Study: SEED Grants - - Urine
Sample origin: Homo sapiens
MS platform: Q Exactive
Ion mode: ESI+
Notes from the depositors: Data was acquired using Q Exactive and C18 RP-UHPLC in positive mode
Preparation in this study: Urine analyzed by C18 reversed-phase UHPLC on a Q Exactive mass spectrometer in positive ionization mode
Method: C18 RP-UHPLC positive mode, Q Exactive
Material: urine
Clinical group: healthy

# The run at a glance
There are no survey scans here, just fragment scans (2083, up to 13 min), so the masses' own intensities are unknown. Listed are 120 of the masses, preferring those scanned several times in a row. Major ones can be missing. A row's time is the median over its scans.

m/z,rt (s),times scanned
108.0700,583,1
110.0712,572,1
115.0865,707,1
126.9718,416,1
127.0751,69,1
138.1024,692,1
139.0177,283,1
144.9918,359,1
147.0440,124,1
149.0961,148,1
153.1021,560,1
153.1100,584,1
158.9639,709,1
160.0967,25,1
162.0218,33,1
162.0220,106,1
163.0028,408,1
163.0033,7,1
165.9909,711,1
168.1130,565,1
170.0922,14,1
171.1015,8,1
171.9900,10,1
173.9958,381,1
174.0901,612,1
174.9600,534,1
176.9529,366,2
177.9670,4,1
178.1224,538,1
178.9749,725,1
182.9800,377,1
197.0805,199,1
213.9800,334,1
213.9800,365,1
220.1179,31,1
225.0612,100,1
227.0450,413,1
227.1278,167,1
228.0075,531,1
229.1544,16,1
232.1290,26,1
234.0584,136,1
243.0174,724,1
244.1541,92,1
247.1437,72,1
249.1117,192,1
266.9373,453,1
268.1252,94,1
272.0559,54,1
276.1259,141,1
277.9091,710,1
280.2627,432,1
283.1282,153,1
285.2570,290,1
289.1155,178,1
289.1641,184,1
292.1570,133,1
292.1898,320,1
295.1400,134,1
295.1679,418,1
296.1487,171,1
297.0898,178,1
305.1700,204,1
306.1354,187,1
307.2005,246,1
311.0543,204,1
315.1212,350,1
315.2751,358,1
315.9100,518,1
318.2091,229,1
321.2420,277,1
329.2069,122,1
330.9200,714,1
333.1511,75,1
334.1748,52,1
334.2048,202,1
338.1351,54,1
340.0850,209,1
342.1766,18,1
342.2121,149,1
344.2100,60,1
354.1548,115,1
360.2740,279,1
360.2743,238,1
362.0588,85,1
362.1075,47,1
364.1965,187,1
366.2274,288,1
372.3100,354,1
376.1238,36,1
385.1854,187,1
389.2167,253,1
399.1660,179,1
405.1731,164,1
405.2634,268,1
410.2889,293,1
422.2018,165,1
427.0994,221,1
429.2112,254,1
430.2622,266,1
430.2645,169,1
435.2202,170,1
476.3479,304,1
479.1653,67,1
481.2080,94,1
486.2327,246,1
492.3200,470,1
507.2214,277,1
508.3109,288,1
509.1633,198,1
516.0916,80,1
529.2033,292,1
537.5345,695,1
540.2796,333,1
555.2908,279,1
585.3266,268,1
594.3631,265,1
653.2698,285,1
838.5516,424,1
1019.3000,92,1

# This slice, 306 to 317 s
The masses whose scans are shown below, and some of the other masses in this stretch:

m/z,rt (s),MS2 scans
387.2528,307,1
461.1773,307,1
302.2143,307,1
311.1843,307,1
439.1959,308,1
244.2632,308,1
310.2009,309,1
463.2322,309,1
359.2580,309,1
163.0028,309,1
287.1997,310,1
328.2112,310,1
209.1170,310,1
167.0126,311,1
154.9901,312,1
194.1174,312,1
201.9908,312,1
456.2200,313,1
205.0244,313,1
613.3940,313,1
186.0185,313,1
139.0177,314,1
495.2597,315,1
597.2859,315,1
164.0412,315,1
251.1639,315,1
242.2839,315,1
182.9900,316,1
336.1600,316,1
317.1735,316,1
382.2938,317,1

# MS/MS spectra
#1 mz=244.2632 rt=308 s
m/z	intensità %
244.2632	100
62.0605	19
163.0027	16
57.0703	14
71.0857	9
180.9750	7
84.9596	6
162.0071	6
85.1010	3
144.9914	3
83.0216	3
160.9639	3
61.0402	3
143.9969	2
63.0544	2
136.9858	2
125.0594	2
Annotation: Ion C15H34NO+, likely [M+H]+ of C15H33NO; structure open.

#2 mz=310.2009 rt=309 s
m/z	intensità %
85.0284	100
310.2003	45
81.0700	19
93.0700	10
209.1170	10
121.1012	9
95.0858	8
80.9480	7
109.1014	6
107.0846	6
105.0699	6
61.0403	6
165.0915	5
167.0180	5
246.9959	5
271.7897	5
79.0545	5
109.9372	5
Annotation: The ion is C17H28NO4+. Likely class: Fatty Acyls.
Fragment ions: 79.0545 = C6H7+ | 81.0700 = C6H9+ | 85.0284 = C4H5O2+ | 93.0700 = C7H9+ | 95.0858 = C7H11+ | 105.0699 = C8H9+ | 107.0846 = C8H11+ | 109.1014 = C8H13+ | 121.1012 = C9H13+ | 165.0915 = C10H13O2+ | 209.1170 = C12H17O3+ | 310.2003 = C17H28NO4+ (precursor)

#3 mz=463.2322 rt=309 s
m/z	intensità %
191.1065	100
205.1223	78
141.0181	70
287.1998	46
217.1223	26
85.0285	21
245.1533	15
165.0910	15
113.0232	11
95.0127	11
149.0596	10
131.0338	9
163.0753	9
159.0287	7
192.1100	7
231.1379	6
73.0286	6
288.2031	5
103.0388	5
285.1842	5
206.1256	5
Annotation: The ion is C25H35O8+.
Fragment ions: 73.0286 = C3H5O2+ | 85.0285 = C4H5O2+ | 95.0127 = C5H3O2+ | 103.0388 = C4H7O3+ | 113.0232 = C5H5O3+ | 131.0338 = C5H7O4+ | 141.0181 = C6H5O4+ | 149.0596 = C9H9O2+ | 159.0287 = C6H7O5+ | 163.0753 = C10H11O2+ | 165.0910 = C10H13O2+ | 191.1065 = C12H15O2+ | 205.1223 = C13H17O2+ | 217.1223 = C14H17O2+ | 231.1379 = C15H19O2+ | 245.1533 = C16H21O2+ | 285.1842 = C19H25O2+ | 287.1998 = C19H27O2+

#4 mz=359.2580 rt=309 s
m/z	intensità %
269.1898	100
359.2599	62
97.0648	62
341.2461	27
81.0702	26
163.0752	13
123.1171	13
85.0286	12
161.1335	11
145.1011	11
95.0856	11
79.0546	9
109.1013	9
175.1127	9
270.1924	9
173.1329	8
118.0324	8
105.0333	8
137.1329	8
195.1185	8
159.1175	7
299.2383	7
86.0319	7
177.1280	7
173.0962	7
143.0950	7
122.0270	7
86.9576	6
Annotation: The ion is C23H35O3+. Likely class: Steroids and steroid derivatives.
Fragment ions: 79.0546 = C6H7+ | 81.0702 = C6H9+ | 85.0286 = C4H5O2+ | 95.0856 = C7H11+ | 97.0648 = C6H9O+ | 105.0333 = C7H5O+ | 109.1013 = C8H13+ | 123.1171 = C9H15+ | 137.1329 = C10H17+ | 145.1011 = C11H13+ | 159.1175 = C12H15+ | 163.0752 = C10H11O2+ | 173.0962 = C12H13O+ | 173.1329 = C13H17+ | 177.1280 = C12H17O+ | 269.1898 = C19H25O+ (C4H10O2 lost) | 341.2461 = C23H33O2+ (H2O lost) | 359.2599 = C23H35O3+ (precursor)

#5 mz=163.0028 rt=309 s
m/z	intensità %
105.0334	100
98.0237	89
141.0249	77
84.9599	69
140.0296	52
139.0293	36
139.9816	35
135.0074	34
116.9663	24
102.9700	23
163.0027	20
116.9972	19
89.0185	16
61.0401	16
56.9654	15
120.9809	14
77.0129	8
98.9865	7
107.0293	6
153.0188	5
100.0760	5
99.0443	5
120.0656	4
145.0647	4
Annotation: Mass differences fit CO to 135.0074, CH2O2 to 116.9972. Small ions: 98.0237 C4H4NO2+. No confident formula. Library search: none.

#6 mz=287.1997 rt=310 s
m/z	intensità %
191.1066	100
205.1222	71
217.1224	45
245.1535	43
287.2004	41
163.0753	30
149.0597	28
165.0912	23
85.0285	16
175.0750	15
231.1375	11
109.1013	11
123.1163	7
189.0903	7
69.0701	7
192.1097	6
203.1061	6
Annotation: The ion is C19H27O2+. Likely class: Prenol lipids.
Fragment ions: 69.0701 = C5H9+ | 85.0285 = C4H5O2+ | 109.1013 = C8H13+ | 123.1163 = C9H15+ | 149.0597 = C9H9O2+ | 163.0753 = C10H11O2+ | 165.0912 = C10H13O2+ | 175.0750 = C11H11O2+ | 189.0903 = C12H13O2+ (C7H14 lost) | 191.1066 = C12H15O2+ (C7H12 lost) | 203.1061 = C13H15O2+ (C6H12 lost) | 205.1222 = C13H17O2+ (C6H10 lost) | 217.1224 = C14H17O2+ (C5H10 lost) | 231.1375 = C15H19O2+ (C4H8 lost) | 245.1535 = C16H21O2+ (C3H6 lost) | 287.2004 = C19H27O2+ (precursor)

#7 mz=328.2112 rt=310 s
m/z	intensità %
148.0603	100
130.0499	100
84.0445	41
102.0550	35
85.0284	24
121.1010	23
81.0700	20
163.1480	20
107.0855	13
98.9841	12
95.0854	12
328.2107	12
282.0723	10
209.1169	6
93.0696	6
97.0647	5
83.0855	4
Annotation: The ion is C17H30NO5+. Likely class: Carboxylic acids and derivatives.
Fragment ions: 81.0700 = C6H9+ | 83.0855 = C6H11+ | 84.0445 = C4H6NO+ | 85.0284 = C4H5O2+ | 93.0696 = C7H9+ | 95.0854 = C7H11+ | 97.0647 = C6H9O+ | 102.0550 = C4H8NO2+ | 107.0855 = C8H11+ | 121.1010 = C9H13+ | 130.0499 = C5H8NO3+ | 148.0603 = C5H10NO4+ | 163.1480 = C12H19+ | 209.1169 = C12H17O3+ | 328.2107 = C17H30NO5+ (precursor)

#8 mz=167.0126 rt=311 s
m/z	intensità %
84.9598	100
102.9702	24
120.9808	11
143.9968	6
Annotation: Reads as inorganic or metal-containing ion.

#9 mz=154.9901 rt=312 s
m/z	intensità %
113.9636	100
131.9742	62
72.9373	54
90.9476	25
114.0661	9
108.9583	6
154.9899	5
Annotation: Reads as inorganic or metal-containing ion.

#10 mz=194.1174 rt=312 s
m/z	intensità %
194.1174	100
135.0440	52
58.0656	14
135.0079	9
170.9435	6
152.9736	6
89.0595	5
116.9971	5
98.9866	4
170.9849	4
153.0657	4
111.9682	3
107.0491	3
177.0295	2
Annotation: The ion is C11H16NO2+.
Fragment ions: 58.0656 = C3H8N+ | 107.0491 = C7H7O+ (C4H9NO lost) | 135.0440 = C8H7O2+ (C3H9N lost) | 194.1174 = C11H16NO2+ (precursor)

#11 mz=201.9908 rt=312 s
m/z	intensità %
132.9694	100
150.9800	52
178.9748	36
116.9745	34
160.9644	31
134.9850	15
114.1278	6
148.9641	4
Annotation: Reads as inorganic or metal-containing ion.

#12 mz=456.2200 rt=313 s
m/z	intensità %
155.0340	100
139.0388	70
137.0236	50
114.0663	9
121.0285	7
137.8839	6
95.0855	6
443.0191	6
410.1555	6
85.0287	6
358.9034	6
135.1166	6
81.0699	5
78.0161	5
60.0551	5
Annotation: Ion C22H34NO9+, likely [M+NH4]+ of C22H30O9; structure open.
Fragment ions: 81.0699 = C6H9+ | 85.0287 = C4H5O2+ | 95.0855 = C7H11+ | 121.0285 = C7H5O2+ | 135.1166 = C10H15+ | 137.0236 = C7H5O3+ | 139.0388 = C7H7O3+ | 155.0340 = C7H7O4+

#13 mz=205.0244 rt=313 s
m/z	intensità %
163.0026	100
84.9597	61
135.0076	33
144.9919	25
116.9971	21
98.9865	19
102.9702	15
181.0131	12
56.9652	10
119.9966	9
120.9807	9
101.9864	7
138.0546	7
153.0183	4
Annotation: Reads as calcium adduct ion (CaC3H9N4O4+).

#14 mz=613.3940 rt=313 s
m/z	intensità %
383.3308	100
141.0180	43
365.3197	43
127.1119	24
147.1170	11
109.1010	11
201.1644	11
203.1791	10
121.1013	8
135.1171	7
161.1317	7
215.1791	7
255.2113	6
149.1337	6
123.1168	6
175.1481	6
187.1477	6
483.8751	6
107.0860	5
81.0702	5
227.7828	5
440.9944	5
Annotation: Ion C33H57O10+, likely [M+H]+ of C33H56O10; structure open.
Fragment ions: 81.0702 = C6H9+ | 107.0860 = C8H11+ | 109.1010 = C8H13+ | 121.1013 = C9H13+ | 123.1168 = C9H15+ | 127.1119 = C8H15O+ | 135.1171 = C10H15+ | 141.0180 = C6H5O4+ | 147.1170 = C11H15+ | 161.1317 = C12H17+ | 175.1481 = C13H19+ | 187.1477 = C14H19+ | 201.1644 = C15H21+ | 203.1791 = C15H23+ | 215.1791 = C16H23+ | 255.2113 = C19H27+ | 383.3308 = C27H43O+

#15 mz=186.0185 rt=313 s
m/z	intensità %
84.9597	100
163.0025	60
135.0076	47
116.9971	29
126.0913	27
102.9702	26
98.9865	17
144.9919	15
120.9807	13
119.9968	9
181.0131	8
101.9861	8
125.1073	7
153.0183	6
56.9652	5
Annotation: No confident formula. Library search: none.

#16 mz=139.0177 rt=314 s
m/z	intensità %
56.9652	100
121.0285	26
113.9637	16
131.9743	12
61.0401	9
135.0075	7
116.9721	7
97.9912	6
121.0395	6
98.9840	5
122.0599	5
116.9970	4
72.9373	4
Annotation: Reads as calcium adduct ion (CaC4H7N2O+). A better scan would help confirm this.

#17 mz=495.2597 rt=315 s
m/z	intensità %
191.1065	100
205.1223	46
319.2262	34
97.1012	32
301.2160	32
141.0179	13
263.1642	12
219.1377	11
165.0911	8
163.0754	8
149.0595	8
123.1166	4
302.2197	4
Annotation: Small ions: 97.1012 C7H13+. Formula candidates: C26H39O9+, score 0.33; C27H35N4O5+, score 0.21. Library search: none.

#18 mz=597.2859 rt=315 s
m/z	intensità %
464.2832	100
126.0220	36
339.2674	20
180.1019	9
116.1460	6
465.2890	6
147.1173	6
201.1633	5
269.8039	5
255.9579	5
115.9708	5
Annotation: Ion formula probably C26H49N2O9S2+.

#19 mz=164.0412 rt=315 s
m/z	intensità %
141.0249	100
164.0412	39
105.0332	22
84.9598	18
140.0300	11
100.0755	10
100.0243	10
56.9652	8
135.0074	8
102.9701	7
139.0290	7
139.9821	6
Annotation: Mass differences fit CH2O2 + H2O to 100.0243. No confident formula. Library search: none.

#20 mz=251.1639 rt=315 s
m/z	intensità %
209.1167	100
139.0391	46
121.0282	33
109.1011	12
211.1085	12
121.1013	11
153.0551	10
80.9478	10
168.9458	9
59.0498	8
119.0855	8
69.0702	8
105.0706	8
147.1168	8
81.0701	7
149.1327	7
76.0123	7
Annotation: Ion C15H23O3+, likely [M+H]+ of C15H22O3; structure open. Likely class: Benzene and substituted derivatives.
Possible structures for C15H22O3 [M+H]+ (probability): 17% 2-Ethylhexyl salicylate, CCCCC(CC)COC(=O)c1ccccc1O | 4% Octylparaben, CCCCCCCCOC(=O)c1ccc(O)cc1 | 3% propan-2-yl 4-pentoxybenzoate, CCCCCOc1ccc(C(=O)OC(C)C)cc1 | 76% something else
Fragment ions: 59.0498 = C3H7O+ | 69.0702 = C5H9+ | 81.0701 = C6H9+ | 105.0706 = C8H9+ | 109.1011 = C8H13+ | 119.0855 = C9H11+ | 121.0282 = C7H5O2+ | 121.1013 = C9H13+ | 139.0391 = C7H7O3+ | 147.1168 = C11H15+ | 149.1327 = C11H17+ | 153.0551 = C8H9O3+ (C7H14 lost) | 209.1167 = C12H17O3+ (C3H6 lost)

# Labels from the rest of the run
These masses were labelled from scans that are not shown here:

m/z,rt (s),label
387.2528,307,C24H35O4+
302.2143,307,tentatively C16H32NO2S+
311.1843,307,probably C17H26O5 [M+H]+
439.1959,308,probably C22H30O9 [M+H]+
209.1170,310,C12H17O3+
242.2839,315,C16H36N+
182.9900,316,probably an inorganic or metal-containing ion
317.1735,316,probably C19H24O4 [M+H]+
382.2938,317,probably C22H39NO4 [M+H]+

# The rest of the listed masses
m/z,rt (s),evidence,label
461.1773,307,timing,probably [M+Na]+ of the molecule that gives 439.1959 (C22H30O9)
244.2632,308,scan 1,probably C15H33NO [M+H]+
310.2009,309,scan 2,C17H28NO4+
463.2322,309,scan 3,C25H35O8+
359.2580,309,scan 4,C23H35O3+
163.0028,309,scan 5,unassigned
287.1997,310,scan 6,C19H27O2+
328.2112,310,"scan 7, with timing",probably [M+NH4]+ of the molecule that gives 311.1843 (C17H26O5)
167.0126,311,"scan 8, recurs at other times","probably an inorganic or metal-containing ion (perhaps background, or a peak's tail)"
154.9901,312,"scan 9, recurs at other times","probably an inorganic or metal-containing ion (perhaps background, or a peak's tail)"
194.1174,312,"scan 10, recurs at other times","C11H16NO2+ (perhaps background, or a peak's tail)"
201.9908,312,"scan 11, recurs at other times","probably an inorganic or metal-containing ion (perhaps background, or a peak's tail)"
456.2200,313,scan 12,probably C22H30O9 [M+NH4]+
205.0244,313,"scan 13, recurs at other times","probably a calcium adduct ion (perhaps background, or a peak's tail)"
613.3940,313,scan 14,probably C33H56O10 [M+H]+
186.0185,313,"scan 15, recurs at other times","unassigned (perhaps background, or a peak's tail)"
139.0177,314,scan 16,probably a calcium adduct ion
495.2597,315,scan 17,unassigned
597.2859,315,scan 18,tentatively C26H49N2O9S2+
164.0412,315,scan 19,unassigned
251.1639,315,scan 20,probably C15H22O3 [M+H]+
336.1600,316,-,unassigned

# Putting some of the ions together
- At 307 s, 2 masses probably come from one molecule, C17H26O5: 311.1843 [M+H]+ and 328.2112 [M+NH4]+.
- At 308 s, 2 masses probably come from one molecule, C22H30O9: 439.1959 [M+H]+ and 461.1773 [M+Na]+.